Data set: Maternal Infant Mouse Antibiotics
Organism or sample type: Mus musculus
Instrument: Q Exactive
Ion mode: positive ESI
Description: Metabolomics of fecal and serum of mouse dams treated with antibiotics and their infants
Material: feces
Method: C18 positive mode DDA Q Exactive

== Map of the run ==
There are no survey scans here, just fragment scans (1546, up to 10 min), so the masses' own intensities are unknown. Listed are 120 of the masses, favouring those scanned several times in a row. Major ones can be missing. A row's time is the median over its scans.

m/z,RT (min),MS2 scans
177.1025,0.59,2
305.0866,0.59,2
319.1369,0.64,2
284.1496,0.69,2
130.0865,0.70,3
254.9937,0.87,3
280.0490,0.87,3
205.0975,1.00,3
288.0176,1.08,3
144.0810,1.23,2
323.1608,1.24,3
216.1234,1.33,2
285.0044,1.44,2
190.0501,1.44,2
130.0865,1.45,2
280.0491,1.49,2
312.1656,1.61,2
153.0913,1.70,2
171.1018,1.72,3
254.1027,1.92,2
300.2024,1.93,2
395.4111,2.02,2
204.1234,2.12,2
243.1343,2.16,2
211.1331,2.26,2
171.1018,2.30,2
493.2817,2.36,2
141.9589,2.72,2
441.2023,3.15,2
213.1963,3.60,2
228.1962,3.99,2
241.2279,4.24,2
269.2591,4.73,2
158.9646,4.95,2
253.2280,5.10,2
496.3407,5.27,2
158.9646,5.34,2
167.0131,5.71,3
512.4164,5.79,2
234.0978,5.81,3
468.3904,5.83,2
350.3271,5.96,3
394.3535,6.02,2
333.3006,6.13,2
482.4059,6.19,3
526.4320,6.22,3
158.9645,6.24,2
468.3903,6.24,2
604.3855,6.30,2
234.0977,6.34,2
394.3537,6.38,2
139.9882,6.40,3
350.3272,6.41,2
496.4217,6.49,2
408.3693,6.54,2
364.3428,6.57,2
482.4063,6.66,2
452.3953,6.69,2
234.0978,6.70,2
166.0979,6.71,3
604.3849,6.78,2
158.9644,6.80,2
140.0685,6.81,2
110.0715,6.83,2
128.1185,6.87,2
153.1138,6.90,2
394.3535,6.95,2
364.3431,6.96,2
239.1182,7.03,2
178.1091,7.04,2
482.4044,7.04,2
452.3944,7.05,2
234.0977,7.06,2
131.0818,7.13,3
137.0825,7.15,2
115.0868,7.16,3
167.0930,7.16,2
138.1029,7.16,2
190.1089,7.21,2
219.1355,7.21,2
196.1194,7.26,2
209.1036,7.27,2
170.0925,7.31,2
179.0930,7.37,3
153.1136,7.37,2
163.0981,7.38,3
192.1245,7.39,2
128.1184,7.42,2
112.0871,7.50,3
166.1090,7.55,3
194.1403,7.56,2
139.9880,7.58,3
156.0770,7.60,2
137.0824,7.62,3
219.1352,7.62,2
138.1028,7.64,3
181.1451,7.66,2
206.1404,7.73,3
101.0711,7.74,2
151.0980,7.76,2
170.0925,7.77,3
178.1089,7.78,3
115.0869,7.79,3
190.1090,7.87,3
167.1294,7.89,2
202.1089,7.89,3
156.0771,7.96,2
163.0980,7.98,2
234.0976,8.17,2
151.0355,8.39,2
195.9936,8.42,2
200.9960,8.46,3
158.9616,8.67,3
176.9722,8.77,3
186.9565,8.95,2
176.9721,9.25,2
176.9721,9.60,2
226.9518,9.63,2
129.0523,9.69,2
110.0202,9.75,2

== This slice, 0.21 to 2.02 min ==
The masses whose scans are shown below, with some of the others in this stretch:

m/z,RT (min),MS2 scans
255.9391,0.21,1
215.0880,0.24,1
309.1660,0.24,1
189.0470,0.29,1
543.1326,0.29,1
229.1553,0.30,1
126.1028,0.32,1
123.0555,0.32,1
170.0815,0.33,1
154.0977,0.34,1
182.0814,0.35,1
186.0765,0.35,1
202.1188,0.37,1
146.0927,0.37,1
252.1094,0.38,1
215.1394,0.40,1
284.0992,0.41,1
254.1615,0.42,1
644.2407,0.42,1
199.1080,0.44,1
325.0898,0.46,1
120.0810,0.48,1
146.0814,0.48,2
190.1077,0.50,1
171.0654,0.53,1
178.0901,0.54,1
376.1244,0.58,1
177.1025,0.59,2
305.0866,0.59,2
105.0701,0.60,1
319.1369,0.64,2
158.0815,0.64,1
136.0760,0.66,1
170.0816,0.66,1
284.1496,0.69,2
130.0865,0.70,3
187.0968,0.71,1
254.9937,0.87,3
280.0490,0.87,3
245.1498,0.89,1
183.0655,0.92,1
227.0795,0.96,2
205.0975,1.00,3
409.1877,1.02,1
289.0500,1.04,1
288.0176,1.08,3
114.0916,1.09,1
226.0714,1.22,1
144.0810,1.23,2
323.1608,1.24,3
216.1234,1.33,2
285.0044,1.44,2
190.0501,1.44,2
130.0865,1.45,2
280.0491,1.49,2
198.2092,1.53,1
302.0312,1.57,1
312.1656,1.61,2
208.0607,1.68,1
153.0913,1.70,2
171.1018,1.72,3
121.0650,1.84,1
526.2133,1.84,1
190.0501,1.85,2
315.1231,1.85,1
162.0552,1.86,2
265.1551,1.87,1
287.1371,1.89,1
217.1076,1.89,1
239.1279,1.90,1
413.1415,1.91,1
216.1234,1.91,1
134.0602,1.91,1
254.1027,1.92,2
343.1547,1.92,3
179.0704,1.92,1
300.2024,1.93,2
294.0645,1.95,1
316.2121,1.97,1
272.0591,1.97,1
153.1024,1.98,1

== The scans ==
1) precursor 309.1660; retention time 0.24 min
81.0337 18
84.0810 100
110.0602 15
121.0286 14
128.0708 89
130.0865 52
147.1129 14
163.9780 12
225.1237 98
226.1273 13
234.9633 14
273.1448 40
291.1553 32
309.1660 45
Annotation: [M+H]+ of C12H24N2O7. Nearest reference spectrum fructosyl-lysine, NC(CCCCNCC(=O)C(O)C(O)C(O)CO)C(=O)O; the fit is partial, so an isomer is as likely.
Annotated peaks:
- 81.0337 = C5H5O+
- 84.0810 = C5H10N+
- 110.0602 = C6H8NO+
- 128.0708 = C6H10NO2+
- 130.0865 = C6H12NO2+
- 147.1129 = C6H15N2O2+
- 225.1237 = C11H17N2O3+
- 273.1448 = C12H21N2O5+ (2 H2O lost)
- 291.1553 = C12H23N2O6+ (H2O lost)
- 309.1660 = C12H25N2O7+ (precursor)

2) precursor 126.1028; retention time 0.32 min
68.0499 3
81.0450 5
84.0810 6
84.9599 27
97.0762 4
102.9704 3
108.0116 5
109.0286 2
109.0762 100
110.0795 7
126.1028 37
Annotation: Likely formula C6H11N3 ([M+H]+, ion C6H12N3+). Estimated probability 0.97.
Annotated peaks:
- 81.0450 = C4H5N2+ (C2H7N lost)
- 84.0810 = C5H10N+ (CH2N2 lost)
- 97.0762 = C5H9N2+ (CH3N lost)
- 109.0762 = C6H9N2+ (NH3 lost)
- 126.1028 = C6H12N3+ (precursor)

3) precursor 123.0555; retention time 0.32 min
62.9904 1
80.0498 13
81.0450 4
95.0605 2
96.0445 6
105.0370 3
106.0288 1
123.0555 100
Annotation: Ion formula C6H7N2O+; adduct and structure open. Estimated probability 1.00.
Annotated peaks:
- 80.0498 = C5H6N+ (HNCO lost)
- 81.0450 = C4H5N2+ (C2H2O lost)
- 95.0605 = C5H7N2+ (CO lost)
- 96.0445 = C5H6NO+ (HCN lost)
- 106.0288 = C6H4NO+ (NH3 lost)
- 123.0555 = C6H7N2O+ (precursor)

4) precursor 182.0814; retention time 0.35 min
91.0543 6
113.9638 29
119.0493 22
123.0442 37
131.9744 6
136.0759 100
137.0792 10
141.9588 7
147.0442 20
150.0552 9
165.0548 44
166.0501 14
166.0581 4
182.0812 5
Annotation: [M+H]+ of C9H11NO3. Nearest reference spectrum Tyrosine, NC(Cc1ccc(O)cc1)C(=O)O; the fit is partial, so an isomer is as likely.
Annotated peaks:
- 91.0543 = C7H7+ (C2H5NO3 lost)
- 119.0493 = C8H7O+ (CH5NO2 lost)
- 123.0442 = C7H7O2+ (C2H5NO lost)
- 136.0759 = C8H10NO+ (CH2O2 lost)
- 147.0442 = C9H7O2+ (H2O + NH3 lost)
- 165.0548 = C9H9O3+ (NH3 lost)
- 182.0812 = C9H12NO3+ (precursor)

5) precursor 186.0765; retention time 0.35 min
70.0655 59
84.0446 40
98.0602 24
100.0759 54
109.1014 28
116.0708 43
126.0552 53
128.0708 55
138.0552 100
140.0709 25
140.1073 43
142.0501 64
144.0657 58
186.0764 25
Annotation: Ion formula C8H12NO4+; adduct and structure open. Estimated probability 0.98.
Annotated peaks:
- 70.0655 = C4H8N+
- 84.0446 = C4H6NO+
- 98.0602 = C5H8NO+ (C3H4O3 lost)
- 100.0759 = C5H10NO+ (C3H2O3 lost)
- 116.0708 = C5H10NO2+ (C3H2O2 lost)
- 126.0552 = C6H8NO2+ (C2H4O2 lost)
- 128.0708 = C6H10NO2+ (C2H2O2 lost)
- 138.0552 = C7H8NO2+ (CH4O2 lost)
- 140.0709 = C7H10NO2+ (CH2O2 lost)
- 142.0501 = C6H8NO3+ (C2H4O lost)
- 144.0657 = C6H10NO3+ (C2H2O lost)
- 186.0764 = C8H12NO4+ (precursor)

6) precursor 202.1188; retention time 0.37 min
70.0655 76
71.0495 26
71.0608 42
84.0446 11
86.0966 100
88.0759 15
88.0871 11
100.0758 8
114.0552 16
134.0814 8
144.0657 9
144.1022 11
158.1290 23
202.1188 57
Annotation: Likely formula C8H15N3O3 ([M+H]+, ion C8H16N3O3+). Estimated probability 0.77.
Annotated peaks:
- 70.0655 = C4H8N+
- 71.0495 = C4H7O+
- 71.0608 = C3H7N2+
- 84.0446 = C4H6NO+
- 86.0966 = C5H12N+
- 88.0759 = C4H10NO+
- 88.0871 = C3H10N3+
- 100.0758 = C5H10NO+
- 114.0552 = C5H8NO2+ (C3H8N2O lost)
- 134.0814 = C5H12NO3+ (C3H4N2 lost)
- 144.0657 = C6H10NO3+ (C2H6N2 lost)
- 144.1022 = C7H14NO2+ (CH2N2O lost)
- 158.1290 = C7H16N3O+ (CO2 lost)
- 202.1188 = C8H16N3O3+ (precursor)

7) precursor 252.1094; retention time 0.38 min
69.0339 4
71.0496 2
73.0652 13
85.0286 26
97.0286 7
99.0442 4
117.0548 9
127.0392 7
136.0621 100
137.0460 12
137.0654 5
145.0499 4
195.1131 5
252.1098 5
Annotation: Formula C10H13N5O3, ion [M+H]+. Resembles Deoxyadenosine (Nc1ncnc2c1ncn2C1CC(O)C(CO)O1) but not peak for peak; possibly an isomer. Could also be cordycepin (Nc1ncnc2c1ncn2C1OC(CO)CC1O).
Annotated peaks:
- 69.0339 = C4H5O+
- 71.0496 = C4H7O+
- 99.0442 = C5H7O2+
- 117.0548 = C5H9O3+
- 136.0621 = C5H6N5+
- 252.1098 = C10H14N5O3+ (precursor)

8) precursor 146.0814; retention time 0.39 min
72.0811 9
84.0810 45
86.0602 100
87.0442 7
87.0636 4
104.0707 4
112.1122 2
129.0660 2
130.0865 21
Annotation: Level 2: 4-acetamidobutanoate | C6H11NO3 | [M+H]+ | CC(=O)NCCCC(=O)O.
Annotated peaks:
- 84.0810 = C5H10N+ (CH2O3 lost)
- 86.0602 = C4H8NO+ (piece *CCNC(C)=O)
- 87.0442 = C4H7O2+ (piece *CCCC(=O)O)
- 104.0707 = C4H10NO2+ (C2H2O lost)

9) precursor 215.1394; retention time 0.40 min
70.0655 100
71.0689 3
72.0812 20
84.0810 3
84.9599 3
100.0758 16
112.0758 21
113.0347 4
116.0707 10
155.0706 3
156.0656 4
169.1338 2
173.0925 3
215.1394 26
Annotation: Tentative: H-Pro-Val-OH (C10H18N2O3, [M+H]+), CC(C)C(NC(=O)C1CCCN1)C(=O)O, or a close isomer.
Annotated peaks:
- 70.0655 = C4H8N+
- 72.0812 = C4H10N+
- 84.0810 = C5H10N+
- 116.0707 = C5H10NO2+ (C5H9NO lost)
- 155.0706 = C8H11O3+ (C2H8N2 lost)
- 169.1338 = C9H17N2O+ (CH2O2 lost)
- 215.1394 = C10H19N2O3+ (precursor)

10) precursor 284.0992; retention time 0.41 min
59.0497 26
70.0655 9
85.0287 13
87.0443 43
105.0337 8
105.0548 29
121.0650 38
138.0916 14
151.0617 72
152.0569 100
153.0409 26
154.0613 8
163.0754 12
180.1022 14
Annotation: Likely formula C10H13N5O5 ([M+H]+, ion C10H14N5O5+). Estimated probability 0.79.
Annotated peaks:
- 59.0497 = C3H7O+
- 70.0655 = C4H8N+
- 85.0287 = C4H5O2+
- 87.0443 = C4H7O2+
- 105.0337 = C7H5O+
- 105.0548 = C4H9O3+
- 138.0916 = C8H12NO+
- 151.0617 = C6H7N4O+
- 152.0569 = C5H6N5O+
- 153.0409 = C5H5N4O2+
Possible structures for C10H13N5O5 [M+H]+ (probability):
- Guanosine, Nc1nc2c(ncn2C2OC(CO)C(O)C2O)c(=O)[nH]1: 0.22
- Crotonoside, Nc1nc(O)nc2c1ncn2C1OC(CO)C(O)C1O: 0.05
- none of these: 0.73

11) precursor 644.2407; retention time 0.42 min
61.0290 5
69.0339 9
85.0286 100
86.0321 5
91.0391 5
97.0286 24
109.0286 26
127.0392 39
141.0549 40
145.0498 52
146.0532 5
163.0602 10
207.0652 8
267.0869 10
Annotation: Ion formula C25H42NO18+; adduct and structure open. Estimated probability 1.00.
Annotated peaks:
- 61.0290 = C2H5O2+
- 69.0339 = C4H5O+
- 85.0286 = C4H5O2+
- 91.0391 = C3H7O3+
- 97.0286 = C5H5O2+
- 109.0286 = C6H5O2+
- 127.0392 = C6H7O3+
- 141.0549 = C7H9O3+
- 145.0498 = C6H9O4+
- 163.0602 = C6H11O5+
- 207.0652 = C11H11O4+
- 267.0869 = C13H15O6+

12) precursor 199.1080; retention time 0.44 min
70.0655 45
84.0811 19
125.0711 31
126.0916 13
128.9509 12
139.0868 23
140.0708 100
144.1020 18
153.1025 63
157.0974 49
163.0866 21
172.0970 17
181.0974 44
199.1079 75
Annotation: Likely formula C9H14N2O3 ([M+H]+, ion C9H15N2O3+). Estimated probability 0.82.
Annotated peaks:
- 70.0655 = C4H8N+
- 84.0811 = C5H10N+
- 125.0711 = C6H9N2O+ (C3H6O2 lost)
- 126.0916 = C7H12NO+ (C2H3NO2 lost)
- 139.0868 = C7H11N2O+ (C2H4O2 lost)
- 140.0708 = C7H10NO2+ (C2H5NO lost)
- 144.1020 = C7H14NO2+ (C2HNO lost)
- 153.1025 = C8H13N2O+ (CH2O2 lost)
- 157.0974 = C7H13N2O2+ (C2H2O lost)
- 163.0866 = C9H11N2O+ (2 H2O lost)
- 172.0970 = C8H14NO3+ (HCN lost)
- 181.0974 = C9H13N2O2+ (H2O lost)
- 199.1079 = C9H15N2O3+ (precursor)

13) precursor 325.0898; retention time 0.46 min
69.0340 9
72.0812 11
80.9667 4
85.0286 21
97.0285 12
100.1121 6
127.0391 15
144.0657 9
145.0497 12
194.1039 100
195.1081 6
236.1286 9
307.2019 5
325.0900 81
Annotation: By mass alone: 145.0497 C6H9O4+, 144.0657 C6H10NO3+, 127.0391 C6H7O3+, 100.1121 C6H14N+, 97.0285 C5H5O2+, 85.0286 C4H5O2+, 72.0812 C4H10N+, 69.0340 C4H5O+.

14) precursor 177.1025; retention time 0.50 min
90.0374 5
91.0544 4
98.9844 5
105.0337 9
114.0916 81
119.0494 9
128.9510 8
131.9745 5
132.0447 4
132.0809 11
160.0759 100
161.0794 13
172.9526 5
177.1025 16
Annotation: Likely formula C10H12N2O ([M+H]+, ion C10H13N2O+). Estimated probability 0.95.
Annotated peaks:
- 91.0544 = C7H7+ (C3H6N2O lost)
- 105.0337 = C7H5O+ (C3H8N2 lost)
- 119.0494 = C8H7O+ (C2H6N2 lost)
- 132.0447 = C8H6NO+ (C2H7N lost)
- 132.0809 = C9H10N+ (CH3NO lost)
- 160.0759 = C10H10NO+ (NH3 lost)
- 177.1025 = C10H13N2O+ (precursor)
Possible structures for C10H12N2O [M+H]+ (probability):
- 4-Hydroxytryptamine, NCCc1c[nH]c2cccc(O)c12: 0.09
- 6-Hydroxytryptamine, NCCc1c[nH]c2cc(O)ccc12: 0.03
- none of these: 0.88

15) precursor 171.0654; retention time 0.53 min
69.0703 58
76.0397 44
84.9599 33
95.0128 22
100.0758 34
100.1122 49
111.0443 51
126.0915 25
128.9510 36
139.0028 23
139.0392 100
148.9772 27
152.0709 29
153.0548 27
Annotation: Ion formula C8H11O4+; adduct and structure open. Some main peaks are unassigned, so the spectrum may be mixed.

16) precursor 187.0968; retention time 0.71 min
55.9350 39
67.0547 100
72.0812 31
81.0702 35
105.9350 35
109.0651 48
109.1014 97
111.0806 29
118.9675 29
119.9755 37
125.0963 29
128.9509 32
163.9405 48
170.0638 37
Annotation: By mass alone: 125.0963 C8H13O+, 111.0806 C7H11O+, 109.1014 C8H13+, 109.0651 C7H9O+, 81.0702 C6H9+, 67.0547 C5H7+.

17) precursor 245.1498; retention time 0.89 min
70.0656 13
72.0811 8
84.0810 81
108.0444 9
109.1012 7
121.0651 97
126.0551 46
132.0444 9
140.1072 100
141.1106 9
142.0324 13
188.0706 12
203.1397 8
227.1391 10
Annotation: Likely formula C11H20N2O4 ([M+H]+, ion C11H21N2O4+). Estimated probability 0.87.
Annotated peaks:
- 70.0656 = C4H8N+
- 72.0811 = C4H10N+
- 84.0810 = C5H10N+
- 108.0444 = C6H6NO+
- 109.1012 = C8H13+
- 121.0651 = C8H9O+
- 126.0551 = C6H8NO2+
- 132.0444 = C8H6NO+
- 140.1072 = C8H14NO+
- 203.1397 = C9H19N2O3+ (C2H2O lost)
- 227.1391 = C11H19N2O3+ (H2O lost)

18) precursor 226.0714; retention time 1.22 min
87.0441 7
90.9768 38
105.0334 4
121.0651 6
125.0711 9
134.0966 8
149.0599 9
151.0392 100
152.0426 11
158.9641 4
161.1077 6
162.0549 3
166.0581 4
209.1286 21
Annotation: Ion formula C10H12NO5+; adduct and structure open. Estimated probability 0.99.
Annotated peaks:
- 87.0441 = C4H7O2+
- 121.0651 = C8H9O+
- 149.0599 = C9H9O2+ (CH3NO3 lost)
- 151.0392 = C8H7O3+ (C2H5NO2 lost)

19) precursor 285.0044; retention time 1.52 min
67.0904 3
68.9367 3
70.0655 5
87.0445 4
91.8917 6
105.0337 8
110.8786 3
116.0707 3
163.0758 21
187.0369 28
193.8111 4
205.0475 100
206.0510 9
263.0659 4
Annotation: Mass differences fit SO3 to 205.0475. By mass alone: 70.0655 C4H8N+. Tentative formulas, best first: C9H10NaO7S+ 0.23.

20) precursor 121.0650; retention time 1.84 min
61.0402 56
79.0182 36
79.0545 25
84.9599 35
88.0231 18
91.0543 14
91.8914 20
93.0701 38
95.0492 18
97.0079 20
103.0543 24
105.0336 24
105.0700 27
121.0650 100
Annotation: Ion formula C8H9O+; adduct and structure open.

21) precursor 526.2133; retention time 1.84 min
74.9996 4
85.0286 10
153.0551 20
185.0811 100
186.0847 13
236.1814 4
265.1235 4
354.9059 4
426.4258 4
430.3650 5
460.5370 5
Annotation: Likely formula C21H32O14 ([M+NH4]+, ion C21H36NO14+). Estimated probability 0.98.
Annotated peaks:
- 85.0286 = C4H5O2+
- 153.0551 = C8H9O3+
- 185.0811 = C9H13O4+
- 265.1235 = C18H17O2+

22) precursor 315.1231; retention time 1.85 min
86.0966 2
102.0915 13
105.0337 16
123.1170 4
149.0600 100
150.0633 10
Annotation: [M+H]+ of C18H18O5, probably Diethylene glycol dibenzoate, O=C(OCCOCCOC(=O)c1ccccc1)c1ccccc1. Estimated probability 0.84.
Annotated peaks:
- 105.0337 = C7H5O+ benzoyl
- 149.0600 = C9H9O2+ (piece *CCOC(=O)c1ccccc1)
Possible structures for C18H18O5 [M+H]+ (probability):
- Diethylene glycol dibenzoate, O=C(OCCOCCOC(=O)c1ccccc1)c1ccccc1: 0.84
- none of these: 0.16

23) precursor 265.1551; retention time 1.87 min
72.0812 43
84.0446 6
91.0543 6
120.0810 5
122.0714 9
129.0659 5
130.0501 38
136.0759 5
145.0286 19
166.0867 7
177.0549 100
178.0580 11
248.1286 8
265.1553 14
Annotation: Ion formula C14H21N2O3+; adduct and structure open. Estimated probability 1.00. Likely class: Cinnamic acids and derivatives.
Annotated peaks:
- 72.0812 = C4H10N+
- 84.0446 = C4H6NO+
- 91.0543 = C7H7+
- 120.0810 = C8H10N+
- 129.0659 = C5H9N2O2+
- 130.0501 = C5H8NO3+
- 136.0759 = C8H10NO+
- 145.0286 = C9H5O2+
- 166.0867 = C9H12NO2+ (C5H9NO lost)
- 177.0549 = C10H9O3+ (C4H12N2 lost)
- 248.1286 = C14H18NO3+ (NH3 lost)
- 265.1553 = C14H21N2O3+ (precursor)

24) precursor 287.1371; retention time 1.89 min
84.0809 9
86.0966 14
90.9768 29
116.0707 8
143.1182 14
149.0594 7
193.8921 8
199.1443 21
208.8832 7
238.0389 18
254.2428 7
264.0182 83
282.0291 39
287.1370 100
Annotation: Ion formula C14H20N2NaO3+; adduct and structure open. This ion alone may not settle the call. Some main peaks are unassigned, so the spectrum may be mixed.

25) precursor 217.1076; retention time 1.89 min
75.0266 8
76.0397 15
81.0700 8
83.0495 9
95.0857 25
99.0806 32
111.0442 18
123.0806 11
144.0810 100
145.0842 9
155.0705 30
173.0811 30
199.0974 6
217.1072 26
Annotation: Likely formula C10H16O5 ([M+H]+, ion C10H17O5+). This scan alone may not settle the call. Estimated probability 0.86.
Annotated peaks:
- 81.0700 = C6H9+
- 83.0495 = C5H7O+
- 95.0857 = C7H11+
- 99.0806 = C6H11O+
- 111.0442 = C6H7O2+
- 123.0806 = C8H11O+ (C2H6O4 lost)
- 155.0705 = C8H11O3+ (C2H6O2 lost)
- 173.0811 = C8H13O4+ (C2H4O lost)
- 199.0974 = C10H15O4+ (H2O lost)
- 217.1072 = C10H17O5+ (precursor)

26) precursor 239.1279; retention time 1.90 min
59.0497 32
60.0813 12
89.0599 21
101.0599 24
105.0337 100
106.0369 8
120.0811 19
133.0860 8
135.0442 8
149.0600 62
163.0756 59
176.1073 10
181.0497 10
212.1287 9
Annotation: By mass alone: 133.0860 C6H13O3+, 120.0811 C8H10N+, 101.0599 C5H9O2+, 89.0599 C4H9O2+, 60.0813 C3H10N+, 59.0497 C3H7O+.

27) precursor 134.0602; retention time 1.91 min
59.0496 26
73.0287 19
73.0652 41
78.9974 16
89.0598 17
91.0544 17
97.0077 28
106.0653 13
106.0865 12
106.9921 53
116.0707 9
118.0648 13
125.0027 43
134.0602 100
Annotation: Ion formula probably C8H8NO+. Some main peaks are unassigned, so the spectrum may be mixed.

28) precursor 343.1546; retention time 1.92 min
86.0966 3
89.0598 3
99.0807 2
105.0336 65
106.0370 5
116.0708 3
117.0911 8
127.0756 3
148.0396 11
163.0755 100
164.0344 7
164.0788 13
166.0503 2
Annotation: [M+H]+ of C20H22O5; best candidate, uncertain: Di(propylene glycol) dibenzoate, CC(COCC(C)OC(=O)c1ccccc1)OC(=O)c1ccccc1. Estimated probability 0.60.
Annotated peaks:
- 105.0336 = C7H5O+
- 117.0911 = C6H13O2+
- 163.0755 = C10H11O2+
Possible structures for C20H22O5 [M+H]+ (probability):
- Di(propylene glycol) dibenzoate, CC(COCC(C)OC(=O)c1ccccc1)OC(=O)c1ccccc1: 0.60
- 2-(2-benzoyloxypropoxy)propyl benzoate, CC(COC(=O)c1ccccc1)OCC(C)OC(=O)c1ccccc1: 0.11
- 3-(3-benzoyloxypropoxy)propyl benzoate, O=C(OCCCOCCCOC(=O)c1ccccc1)c1ccccc1: 0.10
- 2-(1-benzoyloxypropan-2-yloxy)propyl benzoate, CC(COC(=O)c1ccccc1)OC(C)COC(=O)c1ccccc1: 0.09
- none of these: 0.10

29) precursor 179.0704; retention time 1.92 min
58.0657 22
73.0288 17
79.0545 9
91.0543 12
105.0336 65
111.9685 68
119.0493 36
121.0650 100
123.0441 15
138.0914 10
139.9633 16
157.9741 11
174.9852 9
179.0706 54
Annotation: Likely formula C10H10O3 ([M+H]+, ion C10H11O3+). Estimated probability 0.79.
Annotated peaks:
- 73.0288 = C3H5O2+
- 79.0545 = C6H7+
- 91.0543 = C7H7+ (C3H4O3 lost)
- 105.0336 = C7H5O+ (C3H6O2 lost)
- 119.0493 = C8H7O+ (C2H4O2 lost)
- 121.0650 = C8H9O+ (C2H2O2 lost)
- 123.0441 = C7H7O2+ (C3H4O lost)
- 179.0706 = C10H11O3+ (precursor)

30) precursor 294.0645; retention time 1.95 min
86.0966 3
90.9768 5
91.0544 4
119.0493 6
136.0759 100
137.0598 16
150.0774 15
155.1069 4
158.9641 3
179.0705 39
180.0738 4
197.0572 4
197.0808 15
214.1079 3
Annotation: By mass alone: 150.0774 C6H8N5+, 136.0759 C8H10NO+. Tentative formulas, best first: C10H16NO7S+ 0.18; C13H13ClN3O3+ 0.09.

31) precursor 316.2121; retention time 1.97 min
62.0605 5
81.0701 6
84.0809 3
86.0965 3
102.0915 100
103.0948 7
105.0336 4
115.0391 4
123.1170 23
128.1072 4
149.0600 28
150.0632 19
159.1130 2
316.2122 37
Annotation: Likely formula C16H29NO5 ([M+H]+, ion C16H30NO5+). Estimated probability 0.88. Likely class: Fatty Acyls.
Annotated peaks:
- 62.0605 = C2H8NO+
- 81.0701 = C6H9+
- 102.0915 = C5H12NO+
- 105.0336 = C7H5O+
- 115.0391 = C5H7O3+
- 123.1170 = C9H15+
- 128.1072 = C7H14NO+
- 149.0600 = C9H9O2+
- 316.2122 = C16H30NO5+ (precursor)
Possible structures for C16H29NO5 [M+H]+ (probability):
- COC(=O)CCC(=O)OCCN1C(C)(C)CC(O)CC1(C)C: 0.11
- COC(=O)CCC(=O)OC1CC(C)(C)N(CCO)C(C)(C)C1 (in silico): 0.06
- none of these: 0.83

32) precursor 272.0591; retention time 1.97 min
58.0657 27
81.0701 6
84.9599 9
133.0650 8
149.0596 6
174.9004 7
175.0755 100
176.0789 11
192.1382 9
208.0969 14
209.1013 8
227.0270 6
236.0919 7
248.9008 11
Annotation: By mass alone: 81.0701 C6H9+. Tentative formulas, best first: C11H14NO5S+ 0.43.

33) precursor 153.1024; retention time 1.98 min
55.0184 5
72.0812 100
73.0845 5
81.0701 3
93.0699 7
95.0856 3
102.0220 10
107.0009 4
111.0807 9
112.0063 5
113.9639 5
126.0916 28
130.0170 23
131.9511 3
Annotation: Ion formula C8H13N2O+; adduct and structure open. Estimated probability 1.00.
Annotated peaks:
- 55.0184 = C3H3O+ (C5H10N2 lost)
- 72.0812 = C4H10N+ (C4H3NO lost)
- 93.0699 = C7H9+ (CH4N2O lost)
- 111.0807 = C7H11O+ (CH2N2 lost)
- 126.0916 = C7H12NO+ (HCN lost)

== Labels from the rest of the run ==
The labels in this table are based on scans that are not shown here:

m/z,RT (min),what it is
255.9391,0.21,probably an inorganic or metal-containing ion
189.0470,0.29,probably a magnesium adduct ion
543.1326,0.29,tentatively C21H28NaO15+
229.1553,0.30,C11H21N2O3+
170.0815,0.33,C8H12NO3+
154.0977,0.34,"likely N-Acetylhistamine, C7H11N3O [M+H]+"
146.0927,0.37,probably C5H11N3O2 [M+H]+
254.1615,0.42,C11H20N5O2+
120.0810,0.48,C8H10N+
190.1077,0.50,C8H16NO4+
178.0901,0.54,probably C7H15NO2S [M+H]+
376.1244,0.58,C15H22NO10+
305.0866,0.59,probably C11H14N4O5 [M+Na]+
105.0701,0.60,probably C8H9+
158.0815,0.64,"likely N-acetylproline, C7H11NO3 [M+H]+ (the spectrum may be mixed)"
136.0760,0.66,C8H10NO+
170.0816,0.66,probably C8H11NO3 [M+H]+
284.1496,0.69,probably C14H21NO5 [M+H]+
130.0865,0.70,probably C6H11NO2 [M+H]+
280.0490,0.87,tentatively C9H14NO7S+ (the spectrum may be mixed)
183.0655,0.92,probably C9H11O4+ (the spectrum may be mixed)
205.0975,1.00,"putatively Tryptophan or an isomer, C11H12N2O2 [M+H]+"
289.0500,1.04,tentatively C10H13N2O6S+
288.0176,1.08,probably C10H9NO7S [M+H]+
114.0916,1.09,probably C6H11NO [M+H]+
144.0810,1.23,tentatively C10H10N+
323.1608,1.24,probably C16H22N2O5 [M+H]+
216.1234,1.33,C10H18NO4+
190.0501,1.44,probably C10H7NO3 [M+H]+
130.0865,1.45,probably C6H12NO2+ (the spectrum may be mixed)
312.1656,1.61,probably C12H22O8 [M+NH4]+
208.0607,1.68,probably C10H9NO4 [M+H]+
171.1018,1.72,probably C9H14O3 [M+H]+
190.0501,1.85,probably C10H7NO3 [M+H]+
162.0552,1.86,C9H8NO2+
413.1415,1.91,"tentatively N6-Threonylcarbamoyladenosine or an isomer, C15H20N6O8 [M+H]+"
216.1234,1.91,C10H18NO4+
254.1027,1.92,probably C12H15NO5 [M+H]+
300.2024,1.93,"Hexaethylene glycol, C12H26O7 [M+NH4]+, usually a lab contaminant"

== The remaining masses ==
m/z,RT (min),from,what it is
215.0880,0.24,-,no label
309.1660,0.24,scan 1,"tentatively fructosyl-lysine or an isomer, C12H24N2O7 [M+H]+"
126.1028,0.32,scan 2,probably C6H11N3 [M+H]+
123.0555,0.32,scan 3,C6H7N2O+
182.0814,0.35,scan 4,"tentatively Tyrosine or an isomer, C9H11NO3 [M+H]+"
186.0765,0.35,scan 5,C8H12NO4+
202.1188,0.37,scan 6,probably C8H15N3O3 [M+H]+
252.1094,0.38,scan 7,"tentatively Deoxyadenosine or an isomer, C10H13N5O3 [M+H]+"
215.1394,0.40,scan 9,"tentatively H-Pro-Val-OH or an isomer, C10H18N2O3 [M+H]+"
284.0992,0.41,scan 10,probably C10H13N5O5 [M+H]+
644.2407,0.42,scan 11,C25H42NO18+
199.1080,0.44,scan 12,probably C9H14N2O3 [M+H]+
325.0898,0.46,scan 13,no label
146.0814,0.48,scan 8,"putatively 4-acetamidobutanoate, C6H11NO3 [M+H]+"
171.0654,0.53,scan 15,probably C8H11O4+ (the spectrum may be mixed)
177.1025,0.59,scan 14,probably C10H12N2O [M+H]+
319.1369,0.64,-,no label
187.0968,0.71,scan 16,no label
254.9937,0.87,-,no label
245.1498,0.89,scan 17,probably C11H20N2O4 [M+H]+
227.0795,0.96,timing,probably [M+Na]+ of the molecule that gives 205.0975 (putatively Tryptophan or an isomer)
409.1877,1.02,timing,probably [2M+H]+ of the molecule that gives 205.0975 (putatively Tryptophan or an isomer)
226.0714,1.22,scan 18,C10H12NO5+
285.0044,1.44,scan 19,no label
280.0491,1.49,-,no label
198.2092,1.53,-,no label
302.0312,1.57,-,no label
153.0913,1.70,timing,probably [M+H-H2O]+ of the molecule that gives 171.1018 (C9H14O3)
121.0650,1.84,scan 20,probably C8H9O+
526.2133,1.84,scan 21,probably C21H32O14 [M+NH4]+
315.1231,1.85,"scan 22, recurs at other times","likely Diethylene glycol dibenzoate, C18H18O5 [M+H]+, usually a lab contaminant (perhaps background, or a peak's tail)"
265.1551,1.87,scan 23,C14H21N2O3+
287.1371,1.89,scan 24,probably C14H20N2NaO3+ (the spectrum may be mixed)
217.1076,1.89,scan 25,probably C10H16O5 [M+H]+
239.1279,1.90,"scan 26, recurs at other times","no label (perhaps background, or a peak's tail)"
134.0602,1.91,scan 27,tentatively C8H8NO+ (the spectrum may be mixed)
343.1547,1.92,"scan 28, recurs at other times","tentatively Di(propylene glycol) dibenzoate, C20H22O5 [M+H]+, usually a lab contaminant (perhaps background, or a peak's tail)"
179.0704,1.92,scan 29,probably C10H10O3 [M+H]+
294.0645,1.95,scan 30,no label
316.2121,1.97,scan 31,probably C16H29NO5 [M+H]+
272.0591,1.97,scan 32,no label
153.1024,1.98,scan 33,C8H13N2O+

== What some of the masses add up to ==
- At 1.00 min, 3 masses probably come from one molecule, putatively Tryptophan or an isomer (C11H12N2O2): 205.0975 [M+H]+, 227.0795 [M+Na]+ and 409.1877 [2M+H]+.
- At 1.72 min, 2 masses probably come from one molecule, C9H14O3: 171.1018 [M+H]+ and 153.0913 [M+H-H2O]+.